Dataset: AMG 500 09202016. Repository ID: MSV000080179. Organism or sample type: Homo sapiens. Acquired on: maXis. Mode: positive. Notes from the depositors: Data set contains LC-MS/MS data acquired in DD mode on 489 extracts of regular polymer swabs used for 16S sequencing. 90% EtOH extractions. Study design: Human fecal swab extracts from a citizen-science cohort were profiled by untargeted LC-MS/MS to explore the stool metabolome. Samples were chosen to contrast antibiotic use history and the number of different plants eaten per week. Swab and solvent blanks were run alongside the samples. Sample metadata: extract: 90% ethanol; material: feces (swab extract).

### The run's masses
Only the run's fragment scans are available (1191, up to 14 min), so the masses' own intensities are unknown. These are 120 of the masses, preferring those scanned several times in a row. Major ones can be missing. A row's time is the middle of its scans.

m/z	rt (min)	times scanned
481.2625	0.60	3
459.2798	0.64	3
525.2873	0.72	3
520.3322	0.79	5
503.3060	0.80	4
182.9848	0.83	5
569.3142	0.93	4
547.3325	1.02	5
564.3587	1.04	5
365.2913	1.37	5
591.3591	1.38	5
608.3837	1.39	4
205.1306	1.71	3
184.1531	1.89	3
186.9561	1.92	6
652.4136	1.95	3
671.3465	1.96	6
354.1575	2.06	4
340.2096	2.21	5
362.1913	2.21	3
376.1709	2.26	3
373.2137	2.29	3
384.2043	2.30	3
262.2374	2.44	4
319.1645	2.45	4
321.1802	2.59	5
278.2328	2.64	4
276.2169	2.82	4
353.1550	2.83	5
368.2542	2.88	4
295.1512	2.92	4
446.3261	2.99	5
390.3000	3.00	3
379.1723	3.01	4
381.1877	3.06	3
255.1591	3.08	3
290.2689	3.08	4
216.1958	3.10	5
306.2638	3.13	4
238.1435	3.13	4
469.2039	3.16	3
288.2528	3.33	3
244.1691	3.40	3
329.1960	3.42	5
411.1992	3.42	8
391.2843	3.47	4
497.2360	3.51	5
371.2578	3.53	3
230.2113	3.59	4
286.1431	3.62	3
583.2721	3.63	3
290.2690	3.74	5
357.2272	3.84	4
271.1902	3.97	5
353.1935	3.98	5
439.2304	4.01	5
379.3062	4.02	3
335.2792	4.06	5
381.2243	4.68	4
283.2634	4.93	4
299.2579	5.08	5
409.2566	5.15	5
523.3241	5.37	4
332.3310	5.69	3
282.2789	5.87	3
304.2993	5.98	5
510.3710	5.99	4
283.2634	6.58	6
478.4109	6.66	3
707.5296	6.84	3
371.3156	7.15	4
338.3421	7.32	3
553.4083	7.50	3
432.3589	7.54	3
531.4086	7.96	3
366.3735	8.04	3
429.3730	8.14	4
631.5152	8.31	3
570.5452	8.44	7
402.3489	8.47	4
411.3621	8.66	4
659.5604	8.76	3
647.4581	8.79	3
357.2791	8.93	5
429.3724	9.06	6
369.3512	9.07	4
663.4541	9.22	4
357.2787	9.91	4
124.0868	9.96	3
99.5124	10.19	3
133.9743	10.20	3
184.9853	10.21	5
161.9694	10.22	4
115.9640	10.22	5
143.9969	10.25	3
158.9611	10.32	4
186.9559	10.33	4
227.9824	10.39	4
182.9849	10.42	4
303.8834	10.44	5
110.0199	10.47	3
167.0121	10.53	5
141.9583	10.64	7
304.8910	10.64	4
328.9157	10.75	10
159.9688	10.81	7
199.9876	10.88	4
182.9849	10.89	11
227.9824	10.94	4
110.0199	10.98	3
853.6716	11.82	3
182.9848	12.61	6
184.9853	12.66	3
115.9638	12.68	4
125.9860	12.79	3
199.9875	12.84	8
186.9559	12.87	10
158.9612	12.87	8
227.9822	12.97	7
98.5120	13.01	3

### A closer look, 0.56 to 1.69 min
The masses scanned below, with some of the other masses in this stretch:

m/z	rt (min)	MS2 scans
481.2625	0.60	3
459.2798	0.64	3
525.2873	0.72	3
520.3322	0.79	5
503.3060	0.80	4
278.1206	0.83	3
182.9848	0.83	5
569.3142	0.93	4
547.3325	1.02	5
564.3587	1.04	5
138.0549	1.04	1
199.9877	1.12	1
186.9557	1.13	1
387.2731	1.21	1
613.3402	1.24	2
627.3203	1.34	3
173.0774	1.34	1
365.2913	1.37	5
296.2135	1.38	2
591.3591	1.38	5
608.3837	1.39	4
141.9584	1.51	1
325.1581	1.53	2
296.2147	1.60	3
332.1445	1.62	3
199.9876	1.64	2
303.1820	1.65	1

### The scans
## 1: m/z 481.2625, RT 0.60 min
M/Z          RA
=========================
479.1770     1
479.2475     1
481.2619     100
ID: The ion is C20H42NaO11+. This ion alone may not settle the call.

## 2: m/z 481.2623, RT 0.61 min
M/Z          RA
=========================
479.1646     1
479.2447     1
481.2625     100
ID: Tentative composition C20H42NaO11+. This ion alone may not settle the call.

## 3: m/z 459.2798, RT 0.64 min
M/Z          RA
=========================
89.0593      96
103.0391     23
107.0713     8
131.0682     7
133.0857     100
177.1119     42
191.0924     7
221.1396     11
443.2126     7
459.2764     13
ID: [M+H]+ of C20H42O11, probably decaethylene glycol, OCCOCCOCCOCCOCCOCCOCCOCCOCCOCCO. This scan alone may not settle the call.
Fragment ions: 459.2764: C20H43O11+ precursor; 177.1119: C8H17O4+ (*CCOCCOCCOCCO); 133.0857: C6H13O3+ (*CCOCCOCCO); 103.0391: C4H7O3+; 89.0593: C4H9O2+ (*CCOCCO)
Chance of each structure for C20H42O11 [M+H]+: 77% decaethylene glycol, OCCOCCOCCOCCOCCOCCOCCOCCOCCOCCO; 23% other

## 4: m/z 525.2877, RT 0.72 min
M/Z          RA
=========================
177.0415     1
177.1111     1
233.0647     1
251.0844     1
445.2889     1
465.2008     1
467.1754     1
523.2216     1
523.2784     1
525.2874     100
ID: The ion is C22H46NaO12+. This ion alone may not settle the call.

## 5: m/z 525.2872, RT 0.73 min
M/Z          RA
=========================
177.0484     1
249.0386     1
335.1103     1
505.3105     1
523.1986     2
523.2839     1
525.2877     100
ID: The ion is C22H46NaO12+. This ion alone may not settle the call.

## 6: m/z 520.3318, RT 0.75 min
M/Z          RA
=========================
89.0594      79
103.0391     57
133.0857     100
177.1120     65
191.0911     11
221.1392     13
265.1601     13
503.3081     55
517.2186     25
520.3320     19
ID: [M+NH4]+ of C22H46O12, probably undecaethylene glycol, OCCOCCOCCOCCOCCOCCOCCOCCOCCOCCOCCO. Class: Organooxygen compounds.
Fragment ions: 520.3320: C22H50NO12+ precursor; 191.0911: C8H15O5+; 177.1120: C8H17O4+ (*CCOCCOCCOCCO); 133.0857: C6H13O3+ (*CCOCCOCCO); 103.0391: C4H7O3+; 89.0594: C4H9O2+ (*CCOCCO)
Chance of each structure for C22H46O12 [M+NH4]+: 89% undecaethylene glycol, OCCOCCOCCOCCOCCOCCOCCOCCOCCOCCOCCO; 11% other

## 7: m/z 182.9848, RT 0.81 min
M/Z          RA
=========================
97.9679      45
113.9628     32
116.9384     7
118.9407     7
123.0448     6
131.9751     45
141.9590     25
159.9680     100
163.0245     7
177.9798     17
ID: Likely inorganic or metal-containing ion.

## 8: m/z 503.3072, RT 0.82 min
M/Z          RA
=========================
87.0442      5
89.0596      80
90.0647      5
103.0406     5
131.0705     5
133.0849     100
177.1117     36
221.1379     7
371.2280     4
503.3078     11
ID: Comes out with scan 6, and the two masses fit one molecule, C22H46O12, as [M+NH4]+ there and [M+H]+ here. Level 2: undecaethylene glycol | C22H46O12 | [M+H]+ | OCCOCCOCCOCCOCCOCCOCCOCCOCCOCCOCCO Regioisomers cannot be ruled out by MS2. Compound class: Organic oxygen compounds > Organooxygen compounds.
Fragment ions: 503.3078: C22H47O12+ precursor; 221.1379: C10H21O5+ (*CCOCCOCCOCCOCCO); 177.1117: C8H17O4+ (*CCOCCOCCOCCO); 133.0849: C6H13O3+ (*CCOCCOCCO); 131.0705: C6H11O3+; 89.0596: C4H9O2+ (*CCOCCO); 87.0442: C4H7O2+

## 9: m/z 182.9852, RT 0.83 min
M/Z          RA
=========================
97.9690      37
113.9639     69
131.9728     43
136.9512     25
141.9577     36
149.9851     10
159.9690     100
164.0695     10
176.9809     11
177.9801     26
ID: Likely inorganic or metal-containing ion.

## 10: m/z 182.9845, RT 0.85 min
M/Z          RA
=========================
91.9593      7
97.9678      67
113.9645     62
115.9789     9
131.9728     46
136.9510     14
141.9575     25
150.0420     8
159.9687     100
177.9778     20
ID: Likely inorganic or metal-containing ion.

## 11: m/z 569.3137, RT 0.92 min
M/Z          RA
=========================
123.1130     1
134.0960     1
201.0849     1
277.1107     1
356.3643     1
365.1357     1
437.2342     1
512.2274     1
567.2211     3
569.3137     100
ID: The ion is C24H50NaO13+. This ion alone may not settle the call.

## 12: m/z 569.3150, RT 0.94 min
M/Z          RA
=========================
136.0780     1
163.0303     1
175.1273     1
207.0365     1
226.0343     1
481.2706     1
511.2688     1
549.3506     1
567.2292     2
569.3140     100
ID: The ion is C24H50NaO13+. This ion alone may not settle the call.

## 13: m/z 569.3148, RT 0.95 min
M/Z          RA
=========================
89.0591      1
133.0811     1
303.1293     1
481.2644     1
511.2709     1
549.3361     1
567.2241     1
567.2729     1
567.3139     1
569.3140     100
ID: Tentative composition C24H50NaO13+.

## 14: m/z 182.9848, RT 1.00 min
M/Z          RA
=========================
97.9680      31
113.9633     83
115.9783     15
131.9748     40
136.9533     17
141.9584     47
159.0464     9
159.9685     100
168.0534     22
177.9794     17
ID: Likely inorganic or metal-containing ion.

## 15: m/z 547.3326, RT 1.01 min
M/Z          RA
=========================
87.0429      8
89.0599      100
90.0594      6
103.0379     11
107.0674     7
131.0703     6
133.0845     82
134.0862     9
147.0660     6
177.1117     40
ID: [M+H]+ of C24H50O13, probably dodecaethylene glycol, OCCOCCOCCOCCOCCOCCOCCOCCOCCOCCOCCOCCO. Class: Organooxygen compounds. This scan alone may not settle the call.
Fragment ions: 177.1117: C8H17O4+ (*CCOCCOCCOCCO); 131.0703: C6H11O3+; 103.0379: C4H7O3+; 89.0599: C4H9O2+ (*CCOCCO); 87.0429: C4H7O2+
Chance of each structure for C24H50O13 [M+H]+: 78% dodecaethylene glycol, OCCOCCOCCOCCOCCOCCOCCOCCOCCOCCOCCOCCO; 6% OCCOCCOCCOCCOCCOCCCCOCCOCCOCCOCCOCCOO; 16% other

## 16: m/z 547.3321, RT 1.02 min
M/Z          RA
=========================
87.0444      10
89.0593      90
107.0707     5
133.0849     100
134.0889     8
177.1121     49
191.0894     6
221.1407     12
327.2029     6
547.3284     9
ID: [M+H]+ of C24H50O13; best candidate, uncertain: dodecaethylene glycol, OCCOCCOCCOCCOCCOCCOCCOCCOCCOCCOCCOCCO. Class: Organooxygen compounds.
Fragment ions: 547.3284: C24H51O13+ precursor; 177.1121: C8H17O4+; 133.0849: C6H13O3+; 107.0707: C4H11O3+; 89.0593: C4H9O2+; 87.0444: C4H7O2+
Chance of each structure for C24H50O13 [M+H]+: 68% dodecaethylene glycol, OCCOCCOCCOCCOCCOCCOCCOCCOCCOCCOCCOCCO; 32% other

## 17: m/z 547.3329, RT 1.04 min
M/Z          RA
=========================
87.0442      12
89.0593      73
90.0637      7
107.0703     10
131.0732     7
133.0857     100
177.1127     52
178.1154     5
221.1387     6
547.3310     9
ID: [M+H]+ of C24H50O13; best candidate, uncertain: dodecaethylene glycol, OCCOCCOCCOCCOCCOCCOCCOCCOCCOCCOCCOCCO. Class: Organooxygen compounds.
Fragment ions: 547.3310: C24H51O13+ precursor; 221.1387: C10H21O5+; 177.1127: C8H17O4+; 133.0857: C6H13O3+; 107.0703: C4H11O3+; 89.0593: C4H9O2+; 87.0442: C4H7O2+
Chance of each structure for C24H50O13 [M+H]+: 69% dodecaethylene glycol, OCCOCCOCCOCCOCCOCCOCCOCCOCCOCCOCCOCCO; 31% other

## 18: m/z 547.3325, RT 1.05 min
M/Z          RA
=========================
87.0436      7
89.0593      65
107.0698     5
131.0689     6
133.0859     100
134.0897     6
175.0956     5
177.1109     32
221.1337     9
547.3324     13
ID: [M+H]+ of C24H50O13; best candidate, uncertain: dodecaethylene glycol, OCCOCCOCCOCCOCCOCCOCCOCCOCCOCCOCCOCCO. Class: Organooxygen compounds.
Fragment ions: 547.3324: C24H51O13+ precursor; 177.1109: C8H17O4+; 175.0956: C8H15O4+; 133.0859: C6H13O3+; 107.0698: C4H11O3+; 89.0593: C4H9O2+; 87.0436: C4H7O2+
Chance of each structure for C24H50O13 [M+H]+: 69% dodecaethylene glycol, OCCOCCOCCOCCOCCOCCOCCOCCOCCOCCOCCOCCO; 31% other

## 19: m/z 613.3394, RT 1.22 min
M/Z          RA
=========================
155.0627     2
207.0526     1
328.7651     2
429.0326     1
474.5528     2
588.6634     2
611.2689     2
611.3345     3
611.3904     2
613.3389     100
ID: The ion is C26H54NaO14+. This ion alone may not settle the call.

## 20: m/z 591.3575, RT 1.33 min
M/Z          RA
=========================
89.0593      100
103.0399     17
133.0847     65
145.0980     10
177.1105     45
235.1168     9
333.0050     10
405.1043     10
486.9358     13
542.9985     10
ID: [M+H]+ of C26H54O14, probably HO-PEG13-OH, OCCOCCOCCOCCOCCOCCOCCOCCOCCOCCOCCOCCOCCO. Class: Organooxygen compounds.
Fragment ions: 235.1168: C10H19O6+; 133.0847: C6H13O3+ (*CCOCCOCCO); 89.0593: C4H9O2+ (*CCOCCO)
Chance of each structure for C26H54O14 [M+H]+: 83% HO-PEG13-OH, OCCOCCOCCOCCOCCOCCOCCOCCOCCOCCOCCOCCOCCO; 17% other

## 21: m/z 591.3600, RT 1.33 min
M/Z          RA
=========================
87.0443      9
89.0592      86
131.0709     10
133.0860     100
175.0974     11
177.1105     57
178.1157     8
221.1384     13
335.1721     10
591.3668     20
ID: [M+H]+ of C26H54O14, probably HO-PEG13-OH, OCCOCCOCCOCCOCCOCCOCCOCCOCCOCCOCCOCCOCCO. Class: Organooxygen compounds.
Fragment ions: 221.1384: C10H21O5+ (*CCOCCOCCOCCOCCO); 133.0860: C6H13O3+ (*CCOCCOCCO); 131.0709: C6H11O3+; 89.0592: C4H9O2+ (*CCOCCO); 87.0443: C4H7O2+
Chance of each structure for C26H54O14 [M+H]+: 88% HO-PEG13-OH, OCCOCCOCCOCCOCCOCCOCCOCCOCCOCCOCCOCCOCCO; 12% other

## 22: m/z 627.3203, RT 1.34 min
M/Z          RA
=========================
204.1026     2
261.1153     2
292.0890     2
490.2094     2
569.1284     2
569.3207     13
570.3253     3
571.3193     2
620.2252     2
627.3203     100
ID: Not annotated.

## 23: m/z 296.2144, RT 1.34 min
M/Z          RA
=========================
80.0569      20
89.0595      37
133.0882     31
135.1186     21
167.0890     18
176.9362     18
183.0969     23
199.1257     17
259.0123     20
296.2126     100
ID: By mass alone: 89.0595 C4H9O2+.

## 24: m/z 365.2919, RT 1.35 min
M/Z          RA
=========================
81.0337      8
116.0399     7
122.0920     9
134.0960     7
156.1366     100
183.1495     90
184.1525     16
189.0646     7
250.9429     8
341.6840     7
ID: Tentative composition C20H37N4O2+. This scan alone may not settle the call.
Fragment ions: 189.0646: C10H9N2O2+; 183.1495: C10H19N2O+; 134.0960: C9H12N+; 122.0920: C3H12N3O2+; 81.0337: C5H5O+

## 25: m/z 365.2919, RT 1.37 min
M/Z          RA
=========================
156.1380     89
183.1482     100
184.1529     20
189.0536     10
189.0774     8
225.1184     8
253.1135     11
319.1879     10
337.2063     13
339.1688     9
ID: The ion is C20H37N4O2+. This scan alone may not settle the call.
Fragment ions: 183.1482: C10H19N2O+; 156.1380: C9H18NO+

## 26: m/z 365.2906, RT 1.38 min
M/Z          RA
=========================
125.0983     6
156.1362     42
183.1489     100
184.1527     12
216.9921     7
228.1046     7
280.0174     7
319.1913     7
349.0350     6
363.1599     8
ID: The ion is C20H37N4O2+. This scan alone may not settle the call.
Fragment ions: 183.1489: C10H19N2O+

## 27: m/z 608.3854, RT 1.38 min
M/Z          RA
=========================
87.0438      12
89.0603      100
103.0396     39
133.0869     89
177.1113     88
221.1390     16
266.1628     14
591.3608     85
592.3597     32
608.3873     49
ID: Appears at about the same time as scan 20, and the two masses fit one molecule, C26H54O14, as [M+H]+ there and [M+NH4]+ here. [M+NH4]+ of C26H54O14: HO-PEG13-OH, OCCOCCOCCOCCOCCOCCOCCOCCOCCOCCOCCOCCOCCO. This scan alone may not settle the call.
Fragment ions: 608.3873: C26H58NO14+ precursor; 221.1390: C10H21O5+ (*CCOCCOCCOCCOCCO); 177.1113: C8H17O4+ (*CCOCCOCCOCCO); 103.0396: C4H7O3+; 89.0603: C4H9O2+ (*CCOCCO); 87.0438: C4H7O2+
Chance of each structure for C26H54O14 [M+NH4]+: 93% HO-PEG13-OH, OCCOCCOCCOCCOCCOCCOCCOCCOCCOCCOCCOCCOCCO; 7% other

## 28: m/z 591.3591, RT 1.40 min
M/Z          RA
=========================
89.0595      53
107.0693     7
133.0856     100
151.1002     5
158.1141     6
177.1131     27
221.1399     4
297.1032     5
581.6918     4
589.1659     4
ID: [M+H]+ of C26H54O14, probably HO-PEG13-OH, OCCOCCOCCOCCOCCOCCOCCOCCOCCOCCOCCOCCOCCO. Class: Organooxygen compounds.
Fragment ions: 133.0856: C6H13O3+ (*CCOCCOCCO); 107.0693: C4H11O3+ (*OCCOCCO); 89.0595: C4H9O2+ (*CCOCCO)
Chance of each structure for C26H54O14 [M+H]+: 83% HO-PEG13-OH, OCCOCCOCCOCCOCCOCCOCCOCCOCCOCCOCCOCCOCCO; 17% other

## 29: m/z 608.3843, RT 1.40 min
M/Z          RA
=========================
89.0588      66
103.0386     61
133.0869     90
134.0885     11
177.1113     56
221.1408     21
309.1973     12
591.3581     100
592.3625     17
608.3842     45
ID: Elutes with scan 20, and the two masses fit one molecule, C26H54O14, as [M+H]+ there and [M+NH4]+ here. So this ion is probably C26H58NO14+.
Fragment ions: 608.3842: C26H58NO14+ precursor; 591.3581: C26H55O14+; 221.1408: C13H19NO2+•; 177.1113: C8H17O4+; 103.0386: C4H7O3+; 89.0588: C4H9O2+

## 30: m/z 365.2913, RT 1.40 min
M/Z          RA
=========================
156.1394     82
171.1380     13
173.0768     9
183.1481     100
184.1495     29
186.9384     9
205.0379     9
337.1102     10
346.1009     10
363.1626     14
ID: The ion is C20H37N4O2+. This scan alone may not settle the call.

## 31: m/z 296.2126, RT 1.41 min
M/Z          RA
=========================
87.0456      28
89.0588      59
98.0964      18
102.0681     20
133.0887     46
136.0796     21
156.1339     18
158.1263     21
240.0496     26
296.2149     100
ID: By mass alone: 98.0964 C6H12N+, 89.0588 C4H9O2+.

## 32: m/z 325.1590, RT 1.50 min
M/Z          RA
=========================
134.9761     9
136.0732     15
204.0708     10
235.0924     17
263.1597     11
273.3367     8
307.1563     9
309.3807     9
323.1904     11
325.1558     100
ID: Not annotated.

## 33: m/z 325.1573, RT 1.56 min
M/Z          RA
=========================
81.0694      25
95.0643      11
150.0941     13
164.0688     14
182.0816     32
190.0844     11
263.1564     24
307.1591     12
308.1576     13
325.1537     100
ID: By mass alone: 81.0694 C6H9+.

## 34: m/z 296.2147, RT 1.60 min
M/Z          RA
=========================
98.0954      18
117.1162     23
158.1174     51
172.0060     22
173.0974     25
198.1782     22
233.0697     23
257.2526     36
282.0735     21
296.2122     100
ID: By mass alone: 98.0954 C6H12N+.

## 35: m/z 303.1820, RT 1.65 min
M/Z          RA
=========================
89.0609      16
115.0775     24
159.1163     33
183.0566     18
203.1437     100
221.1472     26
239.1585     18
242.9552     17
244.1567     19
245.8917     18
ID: By mass alone: 159.1163 C12H15+.

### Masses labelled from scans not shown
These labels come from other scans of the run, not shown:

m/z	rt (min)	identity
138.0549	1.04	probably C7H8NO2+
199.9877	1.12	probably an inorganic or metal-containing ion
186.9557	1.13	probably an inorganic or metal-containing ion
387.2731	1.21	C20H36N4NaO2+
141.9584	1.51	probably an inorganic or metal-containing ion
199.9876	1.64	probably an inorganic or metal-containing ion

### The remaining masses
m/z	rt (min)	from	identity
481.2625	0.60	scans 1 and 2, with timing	probably [M+Na]+ of the molecule that gives 459.2798 (likely decaethylene glycol), usually a lab contaminant
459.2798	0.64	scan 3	likely decaethylene glycol, C20H42O11 [M+H]+, usually a lab contaminant
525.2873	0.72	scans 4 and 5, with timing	probably [M+Na]+ of the molecule that gives 503.3060 (putatively undecaethylene glycol), usually a lab contaminant
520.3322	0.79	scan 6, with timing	probably [M+NH4]+ of the molecule that gives 503.3060 (putatively undecaethylene glycol), usually a lab contaminant
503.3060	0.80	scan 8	putatively undecaethylene glycol, C22H46O12 [M+H]+, usually a lab contaminant
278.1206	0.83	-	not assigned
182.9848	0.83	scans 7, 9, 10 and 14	probably an inorganic or metal-containing ion
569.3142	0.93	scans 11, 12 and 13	probably C24H50NaO13+
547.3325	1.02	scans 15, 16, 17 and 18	likely dodecaethylene glycol, C24H50O13 [M+H]+, usually a lab contaminant
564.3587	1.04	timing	probably [M+NH4]+ of the molecule that gives 547.3325 (likely dodecaethylene glycol), usually a lab contaminant
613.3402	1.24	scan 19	probably C26H54NaO14+
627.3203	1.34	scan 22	not assigned
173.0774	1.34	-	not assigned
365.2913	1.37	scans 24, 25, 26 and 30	tentatively C20H37N4O2+
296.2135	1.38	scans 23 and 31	not assigned
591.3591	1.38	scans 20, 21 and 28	likely HO-PEG13-OH, C26H54O14 [M+H]+, usually a lab contaminant
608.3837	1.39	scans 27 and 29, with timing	probably [M+NH4]+ of the molecule that gives 591.3591 (likely HO-PEG13-OH), usually a lab contaminant
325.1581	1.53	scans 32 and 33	not assigned
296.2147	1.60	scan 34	not assigned
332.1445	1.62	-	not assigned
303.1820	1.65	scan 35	not assigned

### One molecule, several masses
- At 0.64 min, 2 masses probably come from one molecule, likely decaethylene glycol (C20H42O11), usually a lab contaminant: 459.2798 [M+H]+ and 481.2625 [M+Na]+.
- At 0.80 min, 3 masses probably come from one molecule, putatively undecaethylene glycol (C22H46O12), usually a lab contaminant: 503.3060 [M+H]+, 525.2873 [M+Na]+ and 520.3322 [M+NH4]+.
- At 1.02 min, 2 masses probably come from one molecule, likely dodecaethylene glycol (C24H50O13), usually a lab contaminant: 547.3325 [M+H]+ and 564.3587 [M+NH4]+.
- At 1.38 min, 2 masses probably come from one molecule, likely HO-PEG13-OH (C26H54O14), usually a lab contaminant: 591.3591 [M+H]+ and 608.3837 [M+NH4]+.